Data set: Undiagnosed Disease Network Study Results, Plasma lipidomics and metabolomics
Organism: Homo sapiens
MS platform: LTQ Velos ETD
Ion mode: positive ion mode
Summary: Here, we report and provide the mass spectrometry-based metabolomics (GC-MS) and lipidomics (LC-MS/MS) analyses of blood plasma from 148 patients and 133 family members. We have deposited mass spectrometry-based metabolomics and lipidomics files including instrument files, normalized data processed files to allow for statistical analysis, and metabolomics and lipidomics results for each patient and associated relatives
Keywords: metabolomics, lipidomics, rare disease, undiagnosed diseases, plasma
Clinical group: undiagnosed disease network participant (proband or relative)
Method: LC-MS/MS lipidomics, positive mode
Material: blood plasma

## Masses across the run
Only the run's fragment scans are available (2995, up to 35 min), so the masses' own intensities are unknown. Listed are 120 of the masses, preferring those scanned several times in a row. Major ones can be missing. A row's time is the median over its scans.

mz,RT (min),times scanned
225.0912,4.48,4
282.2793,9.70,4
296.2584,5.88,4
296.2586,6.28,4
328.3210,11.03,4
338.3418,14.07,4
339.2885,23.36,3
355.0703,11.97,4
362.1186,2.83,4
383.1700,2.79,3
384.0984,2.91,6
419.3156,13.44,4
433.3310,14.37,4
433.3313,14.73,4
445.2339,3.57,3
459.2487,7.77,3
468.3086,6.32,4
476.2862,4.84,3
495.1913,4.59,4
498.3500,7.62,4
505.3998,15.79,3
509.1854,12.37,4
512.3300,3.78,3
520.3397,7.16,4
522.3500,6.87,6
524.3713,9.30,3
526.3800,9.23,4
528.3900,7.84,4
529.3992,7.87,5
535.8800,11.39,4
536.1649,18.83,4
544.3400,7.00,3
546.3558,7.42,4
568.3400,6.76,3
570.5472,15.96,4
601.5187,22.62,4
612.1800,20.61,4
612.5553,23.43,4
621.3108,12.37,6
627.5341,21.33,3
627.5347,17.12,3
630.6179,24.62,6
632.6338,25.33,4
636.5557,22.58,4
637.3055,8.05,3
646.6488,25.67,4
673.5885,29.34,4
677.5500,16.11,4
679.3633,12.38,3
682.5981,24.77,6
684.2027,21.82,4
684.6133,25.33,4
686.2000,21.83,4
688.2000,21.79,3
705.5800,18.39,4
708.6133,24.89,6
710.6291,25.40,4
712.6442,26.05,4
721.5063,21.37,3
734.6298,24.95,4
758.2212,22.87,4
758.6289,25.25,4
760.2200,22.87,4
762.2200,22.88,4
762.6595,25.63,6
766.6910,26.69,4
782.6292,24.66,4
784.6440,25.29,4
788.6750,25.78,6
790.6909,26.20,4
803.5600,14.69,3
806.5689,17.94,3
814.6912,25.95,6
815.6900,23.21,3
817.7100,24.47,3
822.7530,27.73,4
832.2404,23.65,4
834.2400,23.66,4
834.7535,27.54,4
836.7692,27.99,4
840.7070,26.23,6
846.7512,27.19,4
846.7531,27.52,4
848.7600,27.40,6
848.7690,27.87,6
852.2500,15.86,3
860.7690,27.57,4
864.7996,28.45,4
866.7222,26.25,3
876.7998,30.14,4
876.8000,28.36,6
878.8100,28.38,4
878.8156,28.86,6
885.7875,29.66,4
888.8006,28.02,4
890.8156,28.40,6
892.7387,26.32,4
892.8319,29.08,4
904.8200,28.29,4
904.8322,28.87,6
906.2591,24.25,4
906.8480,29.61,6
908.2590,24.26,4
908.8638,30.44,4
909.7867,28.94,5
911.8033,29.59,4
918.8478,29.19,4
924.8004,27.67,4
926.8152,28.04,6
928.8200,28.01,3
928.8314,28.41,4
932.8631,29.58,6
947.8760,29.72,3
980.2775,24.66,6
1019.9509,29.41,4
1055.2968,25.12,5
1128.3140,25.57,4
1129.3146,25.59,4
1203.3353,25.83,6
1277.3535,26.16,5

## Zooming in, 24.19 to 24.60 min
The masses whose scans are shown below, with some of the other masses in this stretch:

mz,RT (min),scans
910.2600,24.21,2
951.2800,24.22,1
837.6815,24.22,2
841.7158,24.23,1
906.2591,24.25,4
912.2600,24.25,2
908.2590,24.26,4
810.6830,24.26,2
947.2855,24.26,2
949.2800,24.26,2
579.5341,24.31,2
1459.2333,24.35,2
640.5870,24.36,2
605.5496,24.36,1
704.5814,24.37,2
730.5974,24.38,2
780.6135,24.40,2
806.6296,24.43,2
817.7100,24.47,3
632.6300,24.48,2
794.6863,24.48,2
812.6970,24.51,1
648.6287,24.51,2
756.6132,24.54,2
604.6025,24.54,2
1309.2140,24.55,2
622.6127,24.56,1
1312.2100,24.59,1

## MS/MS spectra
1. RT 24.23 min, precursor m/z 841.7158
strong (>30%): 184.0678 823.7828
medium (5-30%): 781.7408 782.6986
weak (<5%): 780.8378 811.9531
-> Composition C49H98N2O6P+; not identified further. This scan alone may not settle the call.

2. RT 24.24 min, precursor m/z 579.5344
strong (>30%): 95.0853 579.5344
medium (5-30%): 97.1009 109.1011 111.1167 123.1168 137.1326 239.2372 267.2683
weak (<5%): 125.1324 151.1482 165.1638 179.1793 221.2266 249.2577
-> Composition C37H71O4+; not identified further. Likely class: Glycerolipids.
Peaks: 579.5344: C37H71O4+ precursor | 267.2683: C18H35O+ | 249.2577: C18H33+ | 239.2372: C16H31O+ | 221.2266: C16H29+ | 165.1638: C12H21+ | 151.1482: C11H19+ | 137.1326: C10H17+ | 125.1324: C9H17+ | 123.1168: C9H15+ | 111.1167: C8H15+ | 109.1011: C8H13+ | 97.1009: C7H13+ | 95.0853: C7H11+

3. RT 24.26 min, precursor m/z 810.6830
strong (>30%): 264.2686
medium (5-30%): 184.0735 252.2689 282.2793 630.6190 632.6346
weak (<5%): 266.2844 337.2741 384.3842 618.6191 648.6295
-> Lipid: HexCer 18:1;O2/24:1 (C48H91NO8, [M+H]+).
Peaks: 632.6346: C42H82NO2+ (C6H10O6 lost) | 630.6190: C42H80NO2+ (C6H12O6 lost) | 337.2741: C21H37O3+ | 282.2793: C18H36NO+ | 264.2686: C18H34N+ | 252.2689: C17H34N+

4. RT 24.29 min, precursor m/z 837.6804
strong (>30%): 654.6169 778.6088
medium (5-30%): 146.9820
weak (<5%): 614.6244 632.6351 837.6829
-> Likely the lipid SM 42:1;O2 (C47H95N2O6P, [M+Na]+).
Peaks: 837.6829: C47H95N2NaO6P+ precursor | 778.6088: C44H86NNaO6P+ (C3H9N lost) | 146.9820: C2H5NaO4P+

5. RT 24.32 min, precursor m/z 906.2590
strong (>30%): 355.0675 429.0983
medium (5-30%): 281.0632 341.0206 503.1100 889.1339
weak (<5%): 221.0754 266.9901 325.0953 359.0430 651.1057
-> Reads as siloxane background ion. This scan alone may not settle the call.

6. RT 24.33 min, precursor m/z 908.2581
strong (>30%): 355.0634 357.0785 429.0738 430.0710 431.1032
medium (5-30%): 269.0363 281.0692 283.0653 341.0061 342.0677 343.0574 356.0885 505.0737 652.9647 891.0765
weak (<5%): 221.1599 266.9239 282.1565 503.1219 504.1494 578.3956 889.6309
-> Reads as siloxane background ion. This scan alone may not settle the call.

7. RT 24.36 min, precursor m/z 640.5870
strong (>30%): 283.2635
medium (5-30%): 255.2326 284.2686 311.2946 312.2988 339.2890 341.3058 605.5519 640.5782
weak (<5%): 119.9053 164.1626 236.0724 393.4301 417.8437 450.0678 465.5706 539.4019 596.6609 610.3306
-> Ion formula probably C39H78NO5+.
Peaks: 605.5519: C39H73O4+ (H2O + NH3 lost) | 341.3058: C21H41O3+ | 339.2890: C21H39O3+ | 311.2946: C20H39O2+ | 283.2635: C18H35O2+ | 255.2326: C16H31O2+

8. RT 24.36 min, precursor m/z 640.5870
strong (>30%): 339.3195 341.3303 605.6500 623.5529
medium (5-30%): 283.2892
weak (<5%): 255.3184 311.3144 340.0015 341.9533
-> Ion formula probably C39H78NO5+. This scan alone may not settle the call.

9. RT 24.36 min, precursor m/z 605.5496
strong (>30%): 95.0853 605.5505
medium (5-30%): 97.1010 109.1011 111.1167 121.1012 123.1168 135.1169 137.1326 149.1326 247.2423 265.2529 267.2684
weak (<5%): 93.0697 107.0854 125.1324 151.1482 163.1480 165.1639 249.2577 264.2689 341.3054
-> Composition C39H73O4+; not identified further. Likely class: Glycerolipids.
Peaks: 605.5505: C39H73O4+ precursor | 341.3054: C21H41O3+ | 267.2684: C18H35O+ | 265.2529: C18H33O+ | 249.2577: C18H33+ | 247.2423: C18H31+ | 165.1639: C12H21+ | 163.1480: C12H19+ | 151.1482: C11H19+ | 149.1326: C11H17+ | 137.1326: C10H17+ | 135.1169: C10H15+ | 125.1324: C9H17+ | 123.1168: C9H15+ | 121.1012: C9H13+ | 111.1167: C8H15+ | 109.1011: C8H13+ | 107.0854: C8H11+ | 97.1010: C7H13+ | 95.0853: C7H11+ | 93.0697: C7H9+

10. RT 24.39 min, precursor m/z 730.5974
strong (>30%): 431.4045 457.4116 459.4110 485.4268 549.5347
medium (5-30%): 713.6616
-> Ion formula probably C45H80NO6+. This scan alone may not settle the call.

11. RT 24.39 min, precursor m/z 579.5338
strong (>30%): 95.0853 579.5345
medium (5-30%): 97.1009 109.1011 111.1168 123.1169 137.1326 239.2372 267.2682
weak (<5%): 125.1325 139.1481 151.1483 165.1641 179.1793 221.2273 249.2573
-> Composition C37H71O4+; not identified further. Likely class: Glycerolipids.
Peaks: 579.5345: C37H71O4+ precursor | 267.2682: C18H35O+ | 249.2573: C18H33+ | 239.2372: C16H31O+ | 221.2273: C16H29+ | 165.1641: C12H21+ | 151.1483: C11H19+ | 137.1326: C10H17+ | 125.1325: C9H17+ | 123.1169: C9H15+ | 111.1168: C8H15+ | 109.1011: C8H13+ | 97.1009: C7H13+ | 95.0853: C7H11+

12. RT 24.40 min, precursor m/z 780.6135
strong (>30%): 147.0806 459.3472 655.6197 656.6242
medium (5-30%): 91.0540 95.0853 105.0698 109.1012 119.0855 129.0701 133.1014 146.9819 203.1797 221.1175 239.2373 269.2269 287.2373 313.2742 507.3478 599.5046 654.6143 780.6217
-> C49H82NO6+; most likely C49H78O6 as [M+NH4]+. No structure assigned.
Peaks: 780.6217: C49H82NO6+ precursor | 655.6197: C48H79+ (CH3NO6 lost) | 599.5046: C39H67O4+ (C10H15NO2 lost) | 507.3478: C33H47O4+ | 459.3472: C29H47O4+ | 313.2742: C19H37O3+ | 287.2373: C20H31O+ | 269.2269: C20H29+ | 239.2373: C16H31O+ | 221.1175: C13H17O3+ | 203.1797: C15H23+ | 147.0806: C10H11O+ | 133.1014: C10H13+ | 129.0701: C10H9+ | 119.0855: C9H11+ | 109.1012: C8H13+ | 105.0698: C8H9+ | 95.0853: C7H11+ | 91.0540: C7H7+
Ranked candidates for C49H78O6 [M+NH4]+: CCCCCC=CCC=CCC=CCC=CCCCC(=O)OCC(COC(=O)CCCc1ccccc1)OC(=O)CCCCCCCCCCCCCCC (in silico) (0.06) | CCCCCC=CCC=CCC=CCC=CCCCC(=O)OC(COC(=O)CCCCCCCCCCCCCCC)COC(=O)CCCc1ccccc1 (in silico) (0.06) | none of these (0.88)

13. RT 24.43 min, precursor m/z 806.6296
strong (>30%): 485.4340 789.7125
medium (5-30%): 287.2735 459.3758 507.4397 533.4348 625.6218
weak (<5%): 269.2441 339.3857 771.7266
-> Ion formula probably C51H84NO6+.
Peaks: 533.4348: C37H57O2+ | 507.4397: C32H59O4+ | 485.4340: C33H57O2+ | 287.2735: C21H35+

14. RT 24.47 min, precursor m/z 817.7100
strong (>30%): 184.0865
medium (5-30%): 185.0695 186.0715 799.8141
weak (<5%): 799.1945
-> C47H98N2O6P+; most likely C47H97N2O6P as [M+H]+. No structure assigned. This scan alone may not settle the call.
Peaks: 185.0695: C4H14N2O4P+

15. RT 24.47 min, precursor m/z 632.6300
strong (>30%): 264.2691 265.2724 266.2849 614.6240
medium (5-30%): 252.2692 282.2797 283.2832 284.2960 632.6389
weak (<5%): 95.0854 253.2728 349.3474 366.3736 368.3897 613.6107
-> [M+H-H2O]+ of Cer 18:1;O2/24:0, C42H83NO3 (rule-based lipid annotation).
Peaks: 632.6389: C42H82NO2+ precursor | 614.6240: C42H80NO+ (H2O lost) | 284.2960: C18H38NO+ | 282.2797: C18H36NO+ | 266.2849: C18H36N+ | 264.2691: C18H34N+ | 252.2692: C17H34N+

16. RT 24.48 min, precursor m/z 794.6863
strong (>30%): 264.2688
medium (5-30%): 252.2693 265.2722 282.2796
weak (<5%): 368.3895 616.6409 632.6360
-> C48H92NO7+; most likely C48H93NO8 as [M+H-H2O]+. No structure assigned.
Peaks: 616.6409: C42H82NO+ (C6H10O6 lost) | 282.2796: C18H36NO+ | 264.2688: C18H34N+ | 252.2693: C17H34N+

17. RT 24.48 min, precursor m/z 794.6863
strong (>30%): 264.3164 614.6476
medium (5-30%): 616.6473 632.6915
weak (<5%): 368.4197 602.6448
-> Composition C48H92NO7+; not identified further. This scan alone may not settle the call.

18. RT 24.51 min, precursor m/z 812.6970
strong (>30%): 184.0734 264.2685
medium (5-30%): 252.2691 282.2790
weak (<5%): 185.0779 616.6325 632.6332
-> The fragments point to hexosylceramide: HexCer 18:1;O2/24:0, C48H93NO8, [M+H]+. Double-bond positions are not determined.
Peaks: 282.2790: C18H36NO+ | 264.2685: C18H34N+ | 252.2691: C17H34N+

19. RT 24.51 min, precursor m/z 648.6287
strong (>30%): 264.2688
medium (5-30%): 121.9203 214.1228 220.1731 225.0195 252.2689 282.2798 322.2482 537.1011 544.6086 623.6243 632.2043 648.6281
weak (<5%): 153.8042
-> Fragments are those of a ceramide. Mass fits Cer 18:1;O2/24:1, C42H81NO3, as [M+H]+.
Peaks: 648.6281: C42H82NO3+ precursor | 282.2798: C18H36NO+ | 264.2688: C18H34N+ | 252.2689: C17H34N+

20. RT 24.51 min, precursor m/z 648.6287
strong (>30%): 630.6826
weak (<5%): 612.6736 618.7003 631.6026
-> Ion formula probably C42H82NO3+. Some main peaks are unassigned, so the spectrum may be mixed.

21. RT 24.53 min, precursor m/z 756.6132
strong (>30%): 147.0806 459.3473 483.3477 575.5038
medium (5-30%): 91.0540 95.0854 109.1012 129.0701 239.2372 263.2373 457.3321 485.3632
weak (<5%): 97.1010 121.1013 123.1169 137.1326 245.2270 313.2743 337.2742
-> C47H82NO6+; most likely C47H78O6 as [M+NH4]+. No structure assigned.
Peaks: 575.5038: C37H67O4+ (C10H15NO2 lost) | 485.3632: C31H49O4+ | 483.3477: C31H47O4+ | 459.3473: C29H47O4+ | 457.3321: C29H45O4+ | 313.2743: C19H37O3+ | 263.2373: C18H31O+ | 239.2372: C16H31O+ | 147.0806: C10H11O+ | 129.0701: C10H9+ | 123.1169: C9H15+ | 109.1012: C8H13+ | 95.0854: C7H11+ | 91.0540: C7H7+
Ranked candidates for C47H78O6 [M+NH4]+: CCCCCC=CCC=CCCCCCCCC(=O)OCC(COC(=O)CCCc1ccccc1)OC(=O)CCCCCCCCCCCCCCC (in silico) (0.08) | CCCCCC=CCC=CCCCCCCCC(=O)OC(COC(=O)CCCCCCCCCCCCCCC)COC(=O)CCCc1ccccc1 (in silico) (0.05) | none of these (0.87)

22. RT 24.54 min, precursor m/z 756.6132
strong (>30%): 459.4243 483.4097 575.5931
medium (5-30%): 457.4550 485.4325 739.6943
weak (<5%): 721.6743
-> Composition C47H82NO6+; not identified further. This scan alone may not settle the call.

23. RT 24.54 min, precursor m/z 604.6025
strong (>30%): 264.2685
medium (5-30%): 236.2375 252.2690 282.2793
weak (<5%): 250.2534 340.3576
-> The fragments point to ceramide: Cer 18:1;O2/22:0, C40H79NO3, [M+H-H2O]+.
Peaks: 282.2793: C18H36NO+ | 264.2685: C18H34N+ | 252.2690: C17H34N+ | 236.2375: C16H30N+

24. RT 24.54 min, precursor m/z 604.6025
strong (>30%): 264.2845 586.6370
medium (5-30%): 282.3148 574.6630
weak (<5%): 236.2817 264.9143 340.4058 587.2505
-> Ion formula probably C40H78NO2+. This scan alone may not settle the call. Some main peaks are unassigned, so the spectrum may be mixed.

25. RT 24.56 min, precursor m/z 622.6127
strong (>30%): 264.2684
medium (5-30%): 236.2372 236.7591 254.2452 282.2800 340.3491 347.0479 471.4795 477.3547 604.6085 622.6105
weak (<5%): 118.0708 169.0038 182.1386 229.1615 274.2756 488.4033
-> Comes out with scan 23, and the two masses fit one molecule, C40H79NO3, as [M+H-H2O]+ there and [M+H]+ here. Lipid: Cer 18:1;O2/22:0 (C40H79NO3, [M+H]+).
Peaks: 622.6105: C40H80NO3+ precursor | 471.4795: C30H63O3+ (C10H17N lost) | 282.2800: C18H36NO+ | 264.2684: C18H34N+ | 236.2372: C16H30N+

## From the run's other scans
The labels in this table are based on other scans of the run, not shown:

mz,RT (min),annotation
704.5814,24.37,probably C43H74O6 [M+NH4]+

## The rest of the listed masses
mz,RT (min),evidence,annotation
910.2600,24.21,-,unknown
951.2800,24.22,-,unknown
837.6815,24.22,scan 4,"likely SM 42:1;O2, C47H95N2O6P [M+Na]+"
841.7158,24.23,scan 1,probably C49H98N2O6P+
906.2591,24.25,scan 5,probably a siloxane background ion
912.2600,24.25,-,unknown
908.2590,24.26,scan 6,probably a siloxane background ion
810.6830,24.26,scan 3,"HexCer 18:1;O2/24:1, C48H91NO8 [M+H]+"
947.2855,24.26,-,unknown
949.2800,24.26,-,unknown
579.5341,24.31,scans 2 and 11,C37H71O4+
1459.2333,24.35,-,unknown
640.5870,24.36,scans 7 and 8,tentatively C39H78NO5+
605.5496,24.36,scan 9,C39H73O4+
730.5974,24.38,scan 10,tentatively C45H80NO6+
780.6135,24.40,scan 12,probably C49H78O6 [M+NH4]+
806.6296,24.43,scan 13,tentatively C51H84NO6+
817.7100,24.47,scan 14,probably C47H97N2O6P [M+H]+
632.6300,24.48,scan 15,"Cer 18:1;O2/24:0, C42H83NO3 [M+H-H2O]+"
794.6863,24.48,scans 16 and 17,probably C48H93NO8 [M+H-H2O]+
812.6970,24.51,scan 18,"HexCer 18:1;O2/24:0, C48H93NO8 [M+H]+"
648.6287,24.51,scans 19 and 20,"Cer 18:1;O2/24:1, C42H81NO3 [M+H]+"
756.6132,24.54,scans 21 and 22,probably C47H78O6 [M+NH4]+
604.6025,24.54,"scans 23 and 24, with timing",probably [M+H-H2O]+ of the molecule that gives 622.6127 (Cer 18:1;O2/22:0)
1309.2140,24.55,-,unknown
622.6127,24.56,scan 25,"Cer 18:1;O2/22:0, C40H79NO3 [M+H]+"
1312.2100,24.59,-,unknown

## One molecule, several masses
- At 24.56 min, 2 masses probably come from one molecule, Cer 18:1;O2/22:0 (C40H79NO3): 622.6127 [M+H]+ and 604.6025 [M+H-H2O]+.